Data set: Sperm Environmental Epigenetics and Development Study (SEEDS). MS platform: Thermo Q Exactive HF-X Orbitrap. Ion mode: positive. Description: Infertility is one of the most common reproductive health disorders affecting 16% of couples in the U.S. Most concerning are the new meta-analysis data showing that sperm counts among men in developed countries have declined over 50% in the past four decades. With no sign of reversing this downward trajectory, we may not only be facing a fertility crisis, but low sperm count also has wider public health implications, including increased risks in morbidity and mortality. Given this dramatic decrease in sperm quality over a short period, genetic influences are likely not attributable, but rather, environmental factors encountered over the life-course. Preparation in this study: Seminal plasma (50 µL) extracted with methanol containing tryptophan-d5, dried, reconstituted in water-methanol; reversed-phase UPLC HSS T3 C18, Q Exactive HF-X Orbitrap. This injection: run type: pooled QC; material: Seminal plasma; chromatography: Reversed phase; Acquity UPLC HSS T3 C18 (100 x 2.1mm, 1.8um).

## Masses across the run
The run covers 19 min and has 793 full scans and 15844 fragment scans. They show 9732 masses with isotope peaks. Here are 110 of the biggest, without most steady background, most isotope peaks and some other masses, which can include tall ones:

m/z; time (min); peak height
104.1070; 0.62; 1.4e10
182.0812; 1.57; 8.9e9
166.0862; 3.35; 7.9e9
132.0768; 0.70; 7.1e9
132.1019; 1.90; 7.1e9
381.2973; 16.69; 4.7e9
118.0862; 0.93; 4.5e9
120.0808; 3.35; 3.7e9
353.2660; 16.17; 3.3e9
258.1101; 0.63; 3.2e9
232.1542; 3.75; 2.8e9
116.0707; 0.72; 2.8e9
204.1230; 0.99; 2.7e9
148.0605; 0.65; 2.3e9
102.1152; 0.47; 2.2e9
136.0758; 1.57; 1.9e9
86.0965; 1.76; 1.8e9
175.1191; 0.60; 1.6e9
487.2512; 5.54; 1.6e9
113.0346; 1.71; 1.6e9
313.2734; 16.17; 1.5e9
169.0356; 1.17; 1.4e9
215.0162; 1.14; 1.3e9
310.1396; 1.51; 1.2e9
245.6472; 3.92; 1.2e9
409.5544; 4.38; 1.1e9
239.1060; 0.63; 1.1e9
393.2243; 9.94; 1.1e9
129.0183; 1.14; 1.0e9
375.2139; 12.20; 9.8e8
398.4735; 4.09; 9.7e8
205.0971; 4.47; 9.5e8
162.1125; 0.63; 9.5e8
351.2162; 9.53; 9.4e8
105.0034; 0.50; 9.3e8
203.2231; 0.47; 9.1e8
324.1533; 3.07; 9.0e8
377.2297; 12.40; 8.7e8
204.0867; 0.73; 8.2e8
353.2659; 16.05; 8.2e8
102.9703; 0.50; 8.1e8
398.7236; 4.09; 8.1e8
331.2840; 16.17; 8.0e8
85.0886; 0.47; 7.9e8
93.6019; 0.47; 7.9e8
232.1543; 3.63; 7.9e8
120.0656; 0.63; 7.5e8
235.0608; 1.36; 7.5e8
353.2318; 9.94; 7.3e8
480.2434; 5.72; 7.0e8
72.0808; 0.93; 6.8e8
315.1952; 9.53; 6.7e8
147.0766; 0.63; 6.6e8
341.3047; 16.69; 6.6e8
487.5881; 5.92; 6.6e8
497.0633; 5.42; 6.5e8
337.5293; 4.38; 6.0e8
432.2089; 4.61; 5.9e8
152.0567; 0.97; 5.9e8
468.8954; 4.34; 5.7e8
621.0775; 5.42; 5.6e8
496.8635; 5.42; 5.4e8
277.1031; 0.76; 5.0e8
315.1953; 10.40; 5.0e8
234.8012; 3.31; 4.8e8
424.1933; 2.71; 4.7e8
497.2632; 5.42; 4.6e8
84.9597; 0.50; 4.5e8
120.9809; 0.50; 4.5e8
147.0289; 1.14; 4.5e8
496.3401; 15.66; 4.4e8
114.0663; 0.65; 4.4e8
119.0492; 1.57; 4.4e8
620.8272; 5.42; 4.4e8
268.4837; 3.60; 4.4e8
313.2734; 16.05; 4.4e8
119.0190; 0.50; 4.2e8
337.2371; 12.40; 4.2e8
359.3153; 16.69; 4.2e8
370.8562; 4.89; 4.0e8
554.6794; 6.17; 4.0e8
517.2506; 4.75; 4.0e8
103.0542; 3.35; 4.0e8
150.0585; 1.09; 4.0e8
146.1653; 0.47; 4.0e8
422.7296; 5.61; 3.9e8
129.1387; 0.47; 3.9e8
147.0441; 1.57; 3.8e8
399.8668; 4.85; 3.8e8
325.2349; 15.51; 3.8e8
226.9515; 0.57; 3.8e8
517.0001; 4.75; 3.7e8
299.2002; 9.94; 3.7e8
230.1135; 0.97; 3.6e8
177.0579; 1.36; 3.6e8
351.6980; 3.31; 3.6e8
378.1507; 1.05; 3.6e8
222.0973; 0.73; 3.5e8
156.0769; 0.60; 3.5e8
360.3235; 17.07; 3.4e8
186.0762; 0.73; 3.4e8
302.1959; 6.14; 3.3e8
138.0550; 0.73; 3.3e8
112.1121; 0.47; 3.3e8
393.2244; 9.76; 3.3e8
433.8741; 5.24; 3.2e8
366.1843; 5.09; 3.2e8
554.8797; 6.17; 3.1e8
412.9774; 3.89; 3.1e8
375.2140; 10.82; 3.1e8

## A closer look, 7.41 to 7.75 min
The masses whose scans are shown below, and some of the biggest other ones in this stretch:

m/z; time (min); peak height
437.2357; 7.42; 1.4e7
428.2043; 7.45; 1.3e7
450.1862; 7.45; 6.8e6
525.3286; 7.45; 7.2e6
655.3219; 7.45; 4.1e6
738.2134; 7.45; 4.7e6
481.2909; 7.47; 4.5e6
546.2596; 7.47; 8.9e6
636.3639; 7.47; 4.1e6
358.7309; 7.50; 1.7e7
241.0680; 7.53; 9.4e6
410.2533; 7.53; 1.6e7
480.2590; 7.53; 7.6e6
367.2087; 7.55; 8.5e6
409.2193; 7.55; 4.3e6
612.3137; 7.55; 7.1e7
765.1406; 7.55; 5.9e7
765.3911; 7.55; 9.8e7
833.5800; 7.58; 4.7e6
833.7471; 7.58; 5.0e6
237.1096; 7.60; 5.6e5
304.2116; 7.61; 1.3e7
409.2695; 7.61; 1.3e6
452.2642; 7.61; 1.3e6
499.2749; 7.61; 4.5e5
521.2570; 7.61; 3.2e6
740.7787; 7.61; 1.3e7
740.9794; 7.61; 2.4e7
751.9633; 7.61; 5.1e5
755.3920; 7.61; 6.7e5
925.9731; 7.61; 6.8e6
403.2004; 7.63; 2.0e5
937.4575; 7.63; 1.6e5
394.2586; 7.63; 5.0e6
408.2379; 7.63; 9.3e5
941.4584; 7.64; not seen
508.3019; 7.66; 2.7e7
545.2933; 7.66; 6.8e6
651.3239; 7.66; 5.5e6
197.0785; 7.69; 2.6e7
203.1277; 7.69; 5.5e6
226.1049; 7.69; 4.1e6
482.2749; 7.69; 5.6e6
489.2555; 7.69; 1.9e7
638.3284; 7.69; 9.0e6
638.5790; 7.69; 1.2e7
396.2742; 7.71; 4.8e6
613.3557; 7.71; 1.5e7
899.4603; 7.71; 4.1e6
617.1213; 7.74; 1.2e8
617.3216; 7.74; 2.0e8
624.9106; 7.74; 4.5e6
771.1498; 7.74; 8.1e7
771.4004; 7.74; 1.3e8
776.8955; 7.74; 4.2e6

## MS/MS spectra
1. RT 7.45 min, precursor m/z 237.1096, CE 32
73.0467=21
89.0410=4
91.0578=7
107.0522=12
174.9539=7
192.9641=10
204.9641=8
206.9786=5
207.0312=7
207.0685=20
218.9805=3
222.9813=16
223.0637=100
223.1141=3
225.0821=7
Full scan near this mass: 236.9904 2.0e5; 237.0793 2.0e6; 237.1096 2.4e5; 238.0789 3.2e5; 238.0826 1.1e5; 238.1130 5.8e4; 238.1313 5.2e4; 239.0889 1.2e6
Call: Likely siloxane background ion. The spectrum may be mixed.

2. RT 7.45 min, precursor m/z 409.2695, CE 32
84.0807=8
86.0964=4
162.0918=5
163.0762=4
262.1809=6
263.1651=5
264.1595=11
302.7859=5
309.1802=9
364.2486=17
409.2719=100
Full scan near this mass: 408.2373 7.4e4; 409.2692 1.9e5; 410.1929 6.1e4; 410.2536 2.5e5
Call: Ion formula probably C22H37N2O5+.
Assigned peaks: 409.2719 C22H37N2O5+ precursor; 364.2486 C21H34NO4+ (CH3NO lost); 309.1802 C16H25N2O4+; 264.1595 C15H22NO3+; 263.1651 C16H23O3+; 262.1809 C16H24NO2+; 163.0762 C10H11O2+; 162.0918 C10H12NO+; 86.0964 C5H12N+; 84.0807 C5H10N+

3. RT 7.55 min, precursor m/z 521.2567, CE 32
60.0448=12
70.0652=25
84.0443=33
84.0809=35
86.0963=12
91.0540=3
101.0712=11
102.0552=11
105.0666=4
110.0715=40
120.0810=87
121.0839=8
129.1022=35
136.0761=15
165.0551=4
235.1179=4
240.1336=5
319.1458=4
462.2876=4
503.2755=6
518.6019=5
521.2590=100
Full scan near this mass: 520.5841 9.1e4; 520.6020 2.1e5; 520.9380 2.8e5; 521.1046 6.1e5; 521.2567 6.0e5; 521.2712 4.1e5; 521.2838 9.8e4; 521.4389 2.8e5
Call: By mass alone: 136.0761 C8H10NO+, 129.1022 C6H13N2O+, 120.0810 C8H10N+, 110.0715 C5H8N3+, 102.0552 C4H8NO2+, 101.0712 C4H9N2O+, 86.0963 C5H12N+, 84.0809 C5H10N+, 84.0443 C4H6NO+, 70.0652 C4H8N+, 60.0448 C2H6NO+. Commonly read as 136.0761 (tyrosine immonium), 120.0810 (phenylalanine immonium), 110.0715 (histidine immonium), though other structures fit. No confident formula. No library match. The spectrum may be mixed.

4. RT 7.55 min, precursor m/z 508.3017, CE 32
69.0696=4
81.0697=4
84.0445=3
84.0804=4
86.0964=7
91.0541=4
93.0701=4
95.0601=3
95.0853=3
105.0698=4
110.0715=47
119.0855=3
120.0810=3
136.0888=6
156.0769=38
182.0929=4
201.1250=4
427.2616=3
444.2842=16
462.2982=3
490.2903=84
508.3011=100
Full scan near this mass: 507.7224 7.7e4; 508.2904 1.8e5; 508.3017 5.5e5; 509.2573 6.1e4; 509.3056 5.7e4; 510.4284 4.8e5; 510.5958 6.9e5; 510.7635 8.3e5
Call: C26H42N3O7+; most likely C26H41N3O7 as [M+H]+. No structure assigned.
Assigned peaks: 508.3011 C26H42N3O7+ precursor; 490.2903 C26H40N3O6+ (H2O lost); 444.2842 C22H40N2O7+•; 182.0929 C8H12N3O2+; 156.0769 C6H10N3O2+; 110.0715 C5H8N3+; 105.0698 C8H9+; 95.0601 C5H7N2+; 93.0701 C7H9+; 91.0541 C7H7+; 86.0964 C5H12N+; 84.0804 C5H10N+; 81.0697 C6H9+; 69.0696 C5H9+

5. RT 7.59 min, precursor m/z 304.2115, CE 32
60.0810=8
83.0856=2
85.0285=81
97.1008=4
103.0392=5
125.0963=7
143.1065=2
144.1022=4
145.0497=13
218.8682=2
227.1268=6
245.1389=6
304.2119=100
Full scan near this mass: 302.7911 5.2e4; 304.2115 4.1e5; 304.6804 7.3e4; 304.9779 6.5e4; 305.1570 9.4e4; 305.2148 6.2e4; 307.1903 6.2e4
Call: [M+H]+ of CAR 8:0;O, C15H29NO5 (rule-based lipid annotation). Only the carbons, unsaturation and extra oxygens of the chain are known.
Assigned peaks: 304.2119 C15H30NO5+ precursor; 245.1389 C12H21O5+ (C3H9N lost); 145.0497 C6H9O4+; 144.1022 C7H14NO2+; 125.0963 C8H13O+; 103.0392 C4H7O3+; 97.1008 C7H13+; 85.0285 C4H5O2+; 60.0810 C3H10N+

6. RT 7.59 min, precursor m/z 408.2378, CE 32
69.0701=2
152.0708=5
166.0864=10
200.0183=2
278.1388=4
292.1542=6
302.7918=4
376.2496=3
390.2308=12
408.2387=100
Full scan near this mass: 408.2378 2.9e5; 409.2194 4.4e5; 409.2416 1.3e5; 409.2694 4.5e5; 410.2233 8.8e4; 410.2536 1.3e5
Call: Ion formula probably C22H34NO6+.
Assigned peaks: 408.2387 C22H34NO6+ precursor; 292.1542 C16H22NO4+; 278.1388 C15H20NO4+; 200.0183 C7H6NO6+; 166.0864 C9H12NO2+; 152.0708 C8H10NO2+; 69.0701 C5H9+

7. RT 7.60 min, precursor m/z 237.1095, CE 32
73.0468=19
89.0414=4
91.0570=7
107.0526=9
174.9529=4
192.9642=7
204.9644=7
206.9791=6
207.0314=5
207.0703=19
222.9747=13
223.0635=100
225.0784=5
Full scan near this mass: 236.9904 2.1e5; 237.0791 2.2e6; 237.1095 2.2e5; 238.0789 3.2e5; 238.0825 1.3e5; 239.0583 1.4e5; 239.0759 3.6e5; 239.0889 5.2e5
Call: Likely siloxane background ion. The spectrum may be mixed.

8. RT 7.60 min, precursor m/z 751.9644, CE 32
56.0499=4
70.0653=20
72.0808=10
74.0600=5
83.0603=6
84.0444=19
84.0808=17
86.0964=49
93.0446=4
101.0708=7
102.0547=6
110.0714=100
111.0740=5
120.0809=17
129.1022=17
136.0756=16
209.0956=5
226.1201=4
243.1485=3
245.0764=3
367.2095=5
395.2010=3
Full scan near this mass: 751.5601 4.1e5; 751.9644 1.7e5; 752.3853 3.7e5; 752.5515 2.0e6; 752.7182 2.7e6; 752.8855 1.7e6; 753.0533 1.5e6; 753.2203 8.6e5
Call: By mass alone: 136.0756 C8H10NO+, 129.1022 C6H13N2O+, 120.0809 C8H10N+, 110.0714 C5H8N3+, 102.0547 C4H8NO2+, 101.0708 C4H9N2O+, 86.0964 C5H12N+, 84.0808 C5H10N+, 84.0444 C4H6NO+, 83.0603 C4H7N2+, 72.0808 C4H10N+, 70.0653 C4H8N+. Commonly read as 136.0756 (tyrosine immonium), 120.0809 (phenylalanine immonium), 110.0714 (histidine immonium), though other structures fit. No confident formula. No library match. The spectrum may be mixed.

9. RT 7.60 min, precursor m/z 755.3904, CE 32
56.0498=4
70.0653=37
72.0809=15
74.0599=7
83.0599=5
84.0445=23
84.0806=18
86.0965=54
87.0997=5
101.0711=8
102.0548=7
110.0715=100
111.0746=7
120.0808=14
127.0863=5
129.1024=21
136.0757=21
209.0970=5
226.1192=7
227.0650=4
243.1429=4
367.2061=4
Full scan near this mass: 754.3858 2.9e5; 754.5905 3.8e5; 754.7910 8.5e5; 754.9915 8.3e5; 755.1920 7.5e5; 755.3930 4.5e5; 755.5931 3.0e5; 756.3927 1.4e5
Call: By mass alone: 136.0757 C8H10NO+, 129.1024 C6H13N2O+, 120.0808 C8H10N+, 110.0715 C5H8N3+, 102.0548 C4H8NO2+, 101.0711 C4H9N2O+, 86.0965 C5H12N+, 84.0806 C5H10N+, 84.0445 C4H6NO+, 74.0599 C3H8NO+, 72.0809 C4H10N+, 70.0653 C4H8N+. Commonly read as 136.0757 (tyrosine immonium), 110.0715 (histidine immonium), 86.0965 (leucine or isoleucine immonium), though other structures fit. Tentative formulas, best first: C36H59N4O11S+ 0.14. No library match. The spectrum may be mixed.

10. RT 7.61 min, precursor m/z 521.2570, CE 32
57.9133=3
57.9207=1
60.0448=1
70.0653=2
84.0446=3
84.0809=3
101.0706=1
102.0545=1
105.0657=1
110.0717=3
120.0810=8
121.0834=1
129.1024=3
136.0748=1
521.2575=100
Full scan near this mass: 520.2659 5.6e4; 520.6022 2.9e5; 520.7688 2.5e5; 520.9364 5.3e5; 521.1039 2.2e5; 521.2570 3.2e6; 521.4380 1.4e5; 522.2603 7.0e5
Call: By mass alone: 129.1024 C6H13N2O+, 120.0810 C8H10N+, 110.0717 C5H8N3+, 105.0657 C3H9N2O2+, 102.0545 C4H8NO2+, 101.0706 C4H9N2O+, 84.0809 C5H10N+, 84.0446 C4H6NO+, 70.0653 C4H8N+, 60.0448 C2H6NO+. Commonly read as 120.0810 (phenylalanine immonium), 110.0717 (histidine immonium), 84.0809 (lysine or pipecolate immonium), though other structures fit. No confident formula. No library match.

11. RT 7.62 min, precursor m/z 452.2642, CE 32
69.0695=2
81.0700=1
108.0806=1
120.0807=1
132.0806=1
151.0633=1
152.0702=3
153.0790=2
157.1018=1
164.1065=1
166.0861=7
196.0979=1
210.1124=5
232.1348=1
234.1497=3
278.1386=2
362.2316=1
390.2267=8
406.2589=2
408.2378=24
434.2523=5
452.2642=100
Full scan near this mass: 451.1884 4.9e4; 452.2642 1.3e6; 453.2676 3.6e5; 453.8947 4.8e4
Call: Ion formula probably C24H38NO7+.
Assigned peaks: 452.2642 C24H38NO7+ precursor; 408.2378 C22H34NO6+ (C2H4O lost); 406.2589 C23H36NO5+ (CH2O2 lost); 390.2267 C22H32NO5+ (C2H6O2 lost); 362.2316 C21H32NO4+ (C3H6O3 lost); 278.1386 C15H20NO4+; 234.1497 C14H20NO2+; 210.1124 C11H16NO3+; 196.0979 C10H14NO3+; 166.0861 C9H12NO2+; 164.1065 C10H14NO+; 157.1018 C12H13+; 152.0702 C8H10NO2+; 132.0806 C9H10N+; 120.0807 C8H10N+; 108.0806 C7H10N+; 81.0700 C6H9+; 69.0695 C5H9+

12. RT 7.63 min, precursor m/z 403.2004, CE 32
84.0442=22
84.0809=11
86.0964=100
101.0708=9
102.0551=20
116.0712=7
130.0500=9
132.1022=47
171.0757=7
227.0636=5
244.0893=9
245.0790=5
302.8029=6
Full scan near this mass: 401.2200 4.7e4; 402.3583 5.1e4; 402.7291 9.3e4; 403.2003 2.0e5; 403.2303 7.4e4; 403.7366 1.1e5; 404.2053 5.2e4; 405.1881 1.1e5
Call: By mass alone: 132.1022 C6H14NO2+, 130.0500 C5H8NO3+, 116.0712 C5H10NO2+, 102.0551 C4H8NO2+, 101.0708 C4H9N2O+, 86.0964 C5H12N+, 84.0809 C5H10N+, 84.0442 C4H6NO+. Commonly read as 86.0964 (leucine or isoleucine immonium), 84.0442 (glutamate or glutamine fragment), though other structures fit. Tentative formulas, best first: C25H27N2O3+ 0.11. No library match. The spectrum may be mixed.

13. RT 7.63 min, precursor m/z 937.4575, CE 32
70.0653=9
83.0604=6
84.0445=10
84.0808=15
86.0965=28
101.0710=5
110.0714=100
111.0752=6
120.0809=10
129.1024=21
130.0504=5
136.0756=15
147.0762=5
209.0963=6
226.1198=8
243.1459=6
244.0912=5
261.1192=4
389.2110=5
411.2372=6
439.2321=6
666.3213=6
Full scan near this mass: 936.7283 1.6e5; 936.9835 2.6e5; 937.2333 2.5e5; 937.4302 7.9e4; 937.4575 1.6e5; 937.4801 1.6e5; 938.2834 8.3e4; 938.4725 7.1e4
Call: By mass alone: 147.0762 C5H11N2O3+, 136.0756 C8H10NO+, 130.0504 C5H8NO3+, 129.1024 C6H13N2O+, 120.0809 C8H10N+, 110.0714 C5H8N3+, 86.0965 C5H12N+, 84.0808 C5H10N+, 84.0445 C4H6NO+, 83.0604 C4H7N2+, 70.0653 C4H8N+. Commonly read as 136.0756 (tyrosine immonium), 110.0714 (histidine immonium), 86.0965 (leucine or isoleucine immonium), though other structures fit. No confident formula. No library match. The spectrum may be mixed.

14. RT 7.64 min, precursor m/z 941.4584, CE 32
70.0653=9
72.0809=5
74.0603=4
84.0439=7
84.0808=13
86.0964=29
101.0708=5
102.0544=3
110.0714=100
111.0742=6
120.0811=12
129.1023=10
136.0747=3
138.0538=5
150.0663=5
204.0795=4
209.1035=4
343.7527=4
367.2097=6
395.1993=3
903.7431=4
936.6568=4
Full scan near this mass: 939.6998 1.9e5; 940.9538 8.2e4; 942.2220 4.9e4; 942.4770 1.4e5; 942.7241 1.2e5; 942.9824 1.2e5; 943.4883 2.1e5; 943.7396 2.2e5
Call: By mass alone: 129.1023 C6H13N2O+, 120.0811 C8H10N+, 110.0714 C5H8N3+, 101.0708 C4H9N2O+, 86.0964 C5H12N+, 84.0808 C5H10N+, 84.0439 C4H6NO+, 72.0809 C4H10N+, 70.0653 C4H8N+. Commonly read as 110.0714 (histidine immonium), 86.0964 (leucine or isoleucine immonium), though other structures fit. No confident formula. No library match.

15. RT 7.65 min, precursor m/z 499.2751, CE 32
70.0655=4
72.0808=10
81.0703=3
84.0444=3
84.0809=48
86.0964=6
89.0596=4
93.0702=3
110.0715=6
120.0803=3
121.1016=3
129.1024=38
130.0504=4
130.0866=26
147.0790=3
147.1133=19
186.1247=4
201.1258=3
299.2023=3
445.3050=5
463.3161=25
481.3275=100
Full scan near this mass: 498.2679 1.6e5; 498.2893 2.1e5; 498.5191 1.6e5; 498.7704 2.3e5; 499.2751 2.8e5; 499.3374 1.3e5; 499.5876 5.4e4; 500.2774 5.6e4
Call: By mass alone: 147.1133 C6H15N2O2+, 130.0866 C6H12NO2+, 129.1024 C6H13N2O+, 110.0715 C5H8N3+, 86.0964 C5H12N+, 84.0809 C5H10N+, 72.0808 C4H10N+. Commonly read as 84.0809 (lysine or pipecolate immonium), though other structures fit. No confident formula. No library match. The spectrum may be mixed.

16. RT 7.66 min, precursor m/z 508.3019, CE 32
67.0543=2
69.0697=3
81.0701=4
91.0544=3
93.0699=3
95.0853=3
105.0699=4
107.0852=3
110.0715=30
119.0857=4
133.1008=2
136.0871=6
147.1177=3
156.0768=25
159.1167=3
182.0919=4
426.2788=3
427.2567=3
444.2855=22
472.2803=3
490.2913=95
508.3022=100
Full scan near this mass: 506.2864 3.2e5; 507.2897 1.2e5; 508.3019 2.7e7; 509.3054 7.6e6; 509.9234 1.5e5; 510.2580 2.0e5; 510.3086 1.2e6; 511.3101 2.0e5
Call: C26H42N3O7+; most likely C26H41N3O7 as [M+H]+. No structure assigned.
Assigned peaks: 508.3022 C26H42N3O7+ precursor; 490.2913 C26H40N3O6+ (H2O lost); 444.2855 C25H38N3O4+ (CH2O2 + H2O lost); 182.0919 C8H12N3O2+; 156.0768 C6H10N3O2+; 136.0871 C7H10N3+; 110.0715 C5H8N3+; 105.0699 C8H9+; 81.0701 C6H9+

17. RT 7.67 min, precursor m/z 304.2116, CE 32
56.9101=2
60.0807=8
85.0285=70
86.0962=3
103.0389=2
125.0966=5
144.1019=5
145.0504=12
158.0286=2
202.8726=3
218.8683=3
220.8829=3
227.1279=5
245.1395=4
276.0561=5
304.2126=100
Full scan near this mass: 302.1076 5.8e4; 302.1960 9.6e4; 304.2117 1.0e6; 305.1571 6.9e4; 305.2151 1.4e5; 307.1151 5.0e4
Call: Fragments are those of a acylcarnitine. Mass fits CAR 8:0;O, C15H29NO5, as [M+H]+. Only the carbons, unsaturation and extra oxygens of the chain are known.
Assigned peaks: 304.2126 C15H30NO5+ precursor; 245.1395 C12H21O5+ (C3H9N lost); 227.1279 C12H19O4+; 145.0504 C6H9O4+; 144.1019 C7H14NO2+; 125.0966 C8H13O+; 86.0962 C5H12N+; 85.0285 C4H5O2+; 60.0807 C3H10N+

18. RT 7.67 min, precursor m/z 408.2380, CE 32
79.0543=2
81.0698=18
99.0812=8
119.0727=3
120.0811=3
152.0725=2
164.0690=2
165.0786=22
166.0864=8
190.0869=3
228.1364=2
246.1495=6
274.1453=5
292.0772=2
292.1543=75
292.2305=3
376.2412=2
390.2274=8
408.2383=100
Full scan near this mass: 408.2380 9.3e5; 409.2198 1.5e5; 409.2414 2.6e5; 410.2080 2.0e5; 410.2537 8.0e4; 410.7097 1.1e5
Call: Composition C22H34NO6+; not identified further.
Assigned peaks: 408.2383 C22H34NO6+ precursor; 390.2274 C22H32NO5+ (H2O lost); 292.1543 C16H22NO4+; 246.1495 C15H20NO2+; 166.0864 C9H12NO2+; 165.0786 C9H11NO2+•; 120.0811 C8H10N+; 99.0812 C6H11O+; 81.0698 C6H9+

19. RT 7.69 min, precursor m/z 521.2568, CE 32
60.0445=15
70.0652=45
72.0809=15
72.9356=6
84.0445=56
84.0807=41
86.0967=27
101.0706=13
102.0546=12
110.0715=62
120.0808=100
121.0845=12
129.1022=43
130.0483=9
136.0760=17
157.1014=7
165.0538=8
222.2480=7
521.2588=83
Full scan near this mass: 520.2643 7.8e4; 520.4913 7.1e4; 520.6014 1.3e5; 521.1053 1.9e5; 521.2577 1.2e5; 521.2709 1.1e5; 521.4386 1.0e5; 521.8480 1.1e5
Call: By mass alone: 157.1014 C12H13+, 136.0760 C8H10NO+, 129.1022 C6H13N2O+, 120.0808 C8H10N+, 110.0715 C5H8N3+, 102.0546 C4H8NO2+, 101.0706 C4H9N2O+, 86.0967 C5H12N+, 84.0807 C5H10N+, 84.0445 C4H6NO+, 72.0809 C4H10N+, 70.0652 C4H8N+, 60.0445 C2H6NO+. Commonly read as 136.0760 (tyrosine immonium), 120.0808 (phenylalanine immonium), 110.0715 (histidine immonium), though other structures fit. No confident formula. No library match. The spectrum may be mixed.

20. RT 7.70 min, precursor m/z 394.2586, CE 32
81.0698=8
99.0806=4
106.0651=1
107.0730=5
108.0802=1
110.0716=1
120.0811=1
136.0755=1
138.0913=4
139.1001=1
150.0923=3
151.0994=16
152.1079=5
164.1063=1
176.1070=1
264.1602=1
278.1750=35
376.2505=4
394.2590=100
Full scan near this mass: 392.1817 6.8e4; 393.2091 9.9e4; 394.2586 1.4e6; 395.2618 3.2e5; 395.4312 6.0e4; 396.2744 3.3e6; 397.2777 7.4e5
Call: Composition C22H36NO5+; not identified further.
Assigned peaks: 394.2590 C22H36NO5+ precursor; 278.1750 C16H24NO3+; 152.1079 C9H14NO+; 151.0994 C9H13NO+•; 150.0923 C9H12NO+; 138.0913 C8H12NO+; 108.0802 C7H10N+; 107.0730 C7H9N+•; 99.0806 C6H11O+; 81.0698 C6H9+

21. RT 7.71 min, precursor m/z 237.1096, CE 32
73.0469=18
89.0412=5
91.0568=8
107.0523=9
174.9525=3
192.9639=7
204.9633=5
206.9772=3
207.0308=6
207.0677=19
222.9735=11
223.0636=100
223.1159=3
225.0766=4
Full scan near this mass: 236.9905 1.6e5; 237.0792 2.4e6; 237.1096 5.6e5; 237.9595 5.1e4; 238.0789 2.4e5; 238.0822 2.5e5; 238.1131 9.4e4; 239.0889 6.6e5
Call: Likely siloxane background ion. The spectrum may be mixed.

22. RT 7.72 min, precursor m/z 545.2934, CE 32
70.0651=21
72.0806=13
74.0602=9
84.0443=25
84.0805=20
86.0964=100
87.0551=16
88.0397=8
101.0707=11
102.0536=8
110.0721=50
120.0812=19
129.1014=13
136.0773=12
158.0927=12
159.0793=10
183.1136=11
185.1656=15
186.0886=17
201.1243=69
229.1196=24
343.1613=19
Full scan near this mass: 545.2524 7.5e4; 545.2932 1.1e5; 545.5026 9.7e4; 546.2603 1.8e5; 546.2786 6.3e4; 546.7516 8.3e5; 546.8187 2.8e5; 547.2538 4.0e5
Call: C23H41N6O9+; most likely C23H40N6O9 as [M+H]+. No structure assigned. A better scan would help confirm this. The spectrum may be mixed.
Assigned peaks: 343.1613 C14H23N4O6+; 229.1196 C11H13N6+; 201.1243 C9H17N2O3+; 185.1656 C10H21N2O+; 183.1136 C9H15N2O2+; 158.0927 C6H12N3O2+; 120.0812 C8H10N+; 110.0721 C5H8N3+; 101.0707 C4H9N2O+; 88.0397 C3H6NO2+; 87.0551 C3H7N2O+; 86.0964 C5H12N+; 84.0805 C5H10N+; 84.0443 C4H6NO+; 74.0602 C3H8NO+; 72.0806 C4H10N+; 70.0651 C4H8N+

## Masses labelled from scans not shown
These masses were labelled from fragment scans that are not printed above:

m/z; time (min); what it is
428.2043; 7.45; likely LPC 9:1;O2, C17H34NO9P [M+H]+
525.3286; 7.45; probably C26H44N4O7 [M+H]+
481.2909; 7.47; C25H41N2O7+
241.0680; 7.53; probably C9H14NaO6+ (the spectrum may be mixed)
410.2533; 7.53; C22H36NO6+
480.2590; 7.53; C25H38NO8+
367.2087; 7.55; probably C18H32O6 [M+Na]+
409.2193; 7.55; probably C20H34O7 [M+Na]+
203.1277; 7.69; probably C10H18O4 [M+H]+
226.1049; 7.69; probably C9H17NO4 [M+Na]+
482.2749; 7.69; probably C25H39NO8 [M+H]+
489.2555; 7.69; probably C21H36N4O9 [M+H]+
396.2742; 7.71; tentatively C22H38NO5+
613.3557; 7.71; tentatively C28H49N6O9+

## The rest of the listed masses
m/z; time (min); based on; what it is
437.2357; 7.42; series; probably an ethoxylated polymer, one of a series 44.026 Da apart in neutral mass
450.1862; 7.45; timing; probably [M+Na]+ of the molecule that gives 428.2043 (likely LPC 9:1;O2)
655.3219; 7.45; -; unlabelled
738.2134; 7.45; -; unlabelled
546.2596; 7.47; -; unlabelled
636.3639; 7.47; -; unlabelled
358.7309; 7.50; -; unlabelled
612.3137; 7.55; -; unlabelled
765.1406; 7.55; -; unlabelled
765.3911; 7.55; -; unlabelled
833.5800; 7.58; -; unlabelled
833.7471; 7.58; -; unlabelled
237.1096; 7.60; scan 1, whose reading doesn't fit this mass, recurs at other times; unlabelled (perhaps background, or a peak's tail)
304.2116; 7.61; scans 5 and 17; CAR 8:0;O, C15H29NO5 [M+H]+
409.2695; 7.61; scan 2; tentatively C22H37N2O5+
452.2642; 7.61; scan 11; tentatively C24H38NO7+
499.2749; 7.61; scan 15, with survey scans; probably an isotope peak of 498.2679
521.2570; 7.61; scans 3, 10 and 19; unlabelled
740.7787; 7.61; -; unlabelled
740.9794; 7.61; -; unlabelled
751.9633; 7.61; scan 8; unlabelled
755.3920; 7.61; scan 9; unlabelled
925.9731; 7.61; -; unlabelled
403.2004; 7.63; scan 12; unlabelled
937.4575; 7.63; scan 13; unlabelled
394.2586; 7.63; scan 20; C22H36NO5+
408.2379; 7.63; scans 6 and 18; tentatively C22H34NO6+
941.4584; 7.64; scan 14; unlabelled
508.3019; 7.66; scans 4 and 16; probably C26H41N3O7 [M+H]+
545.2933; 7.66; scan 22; probably C23H40N6O9 [M+H]+ (the spectrum may be mixed)
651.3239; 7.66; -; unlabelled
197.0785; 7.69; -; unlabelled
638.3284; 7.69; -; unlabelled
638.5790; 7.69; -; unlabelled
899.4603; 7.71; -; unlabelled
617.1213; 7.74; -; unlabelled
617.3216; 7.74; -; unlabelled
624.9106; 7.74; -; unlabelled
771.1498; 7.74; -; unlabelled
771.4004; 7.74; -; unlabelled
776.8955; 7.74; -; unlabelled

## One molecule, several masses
- At 7.45 min, 2 masses probably come from one molecule, likely LPC 9:1;O2 (C17H34NO9P): 428.2043 [M+H]+ and 450.1862 [M+Na]+.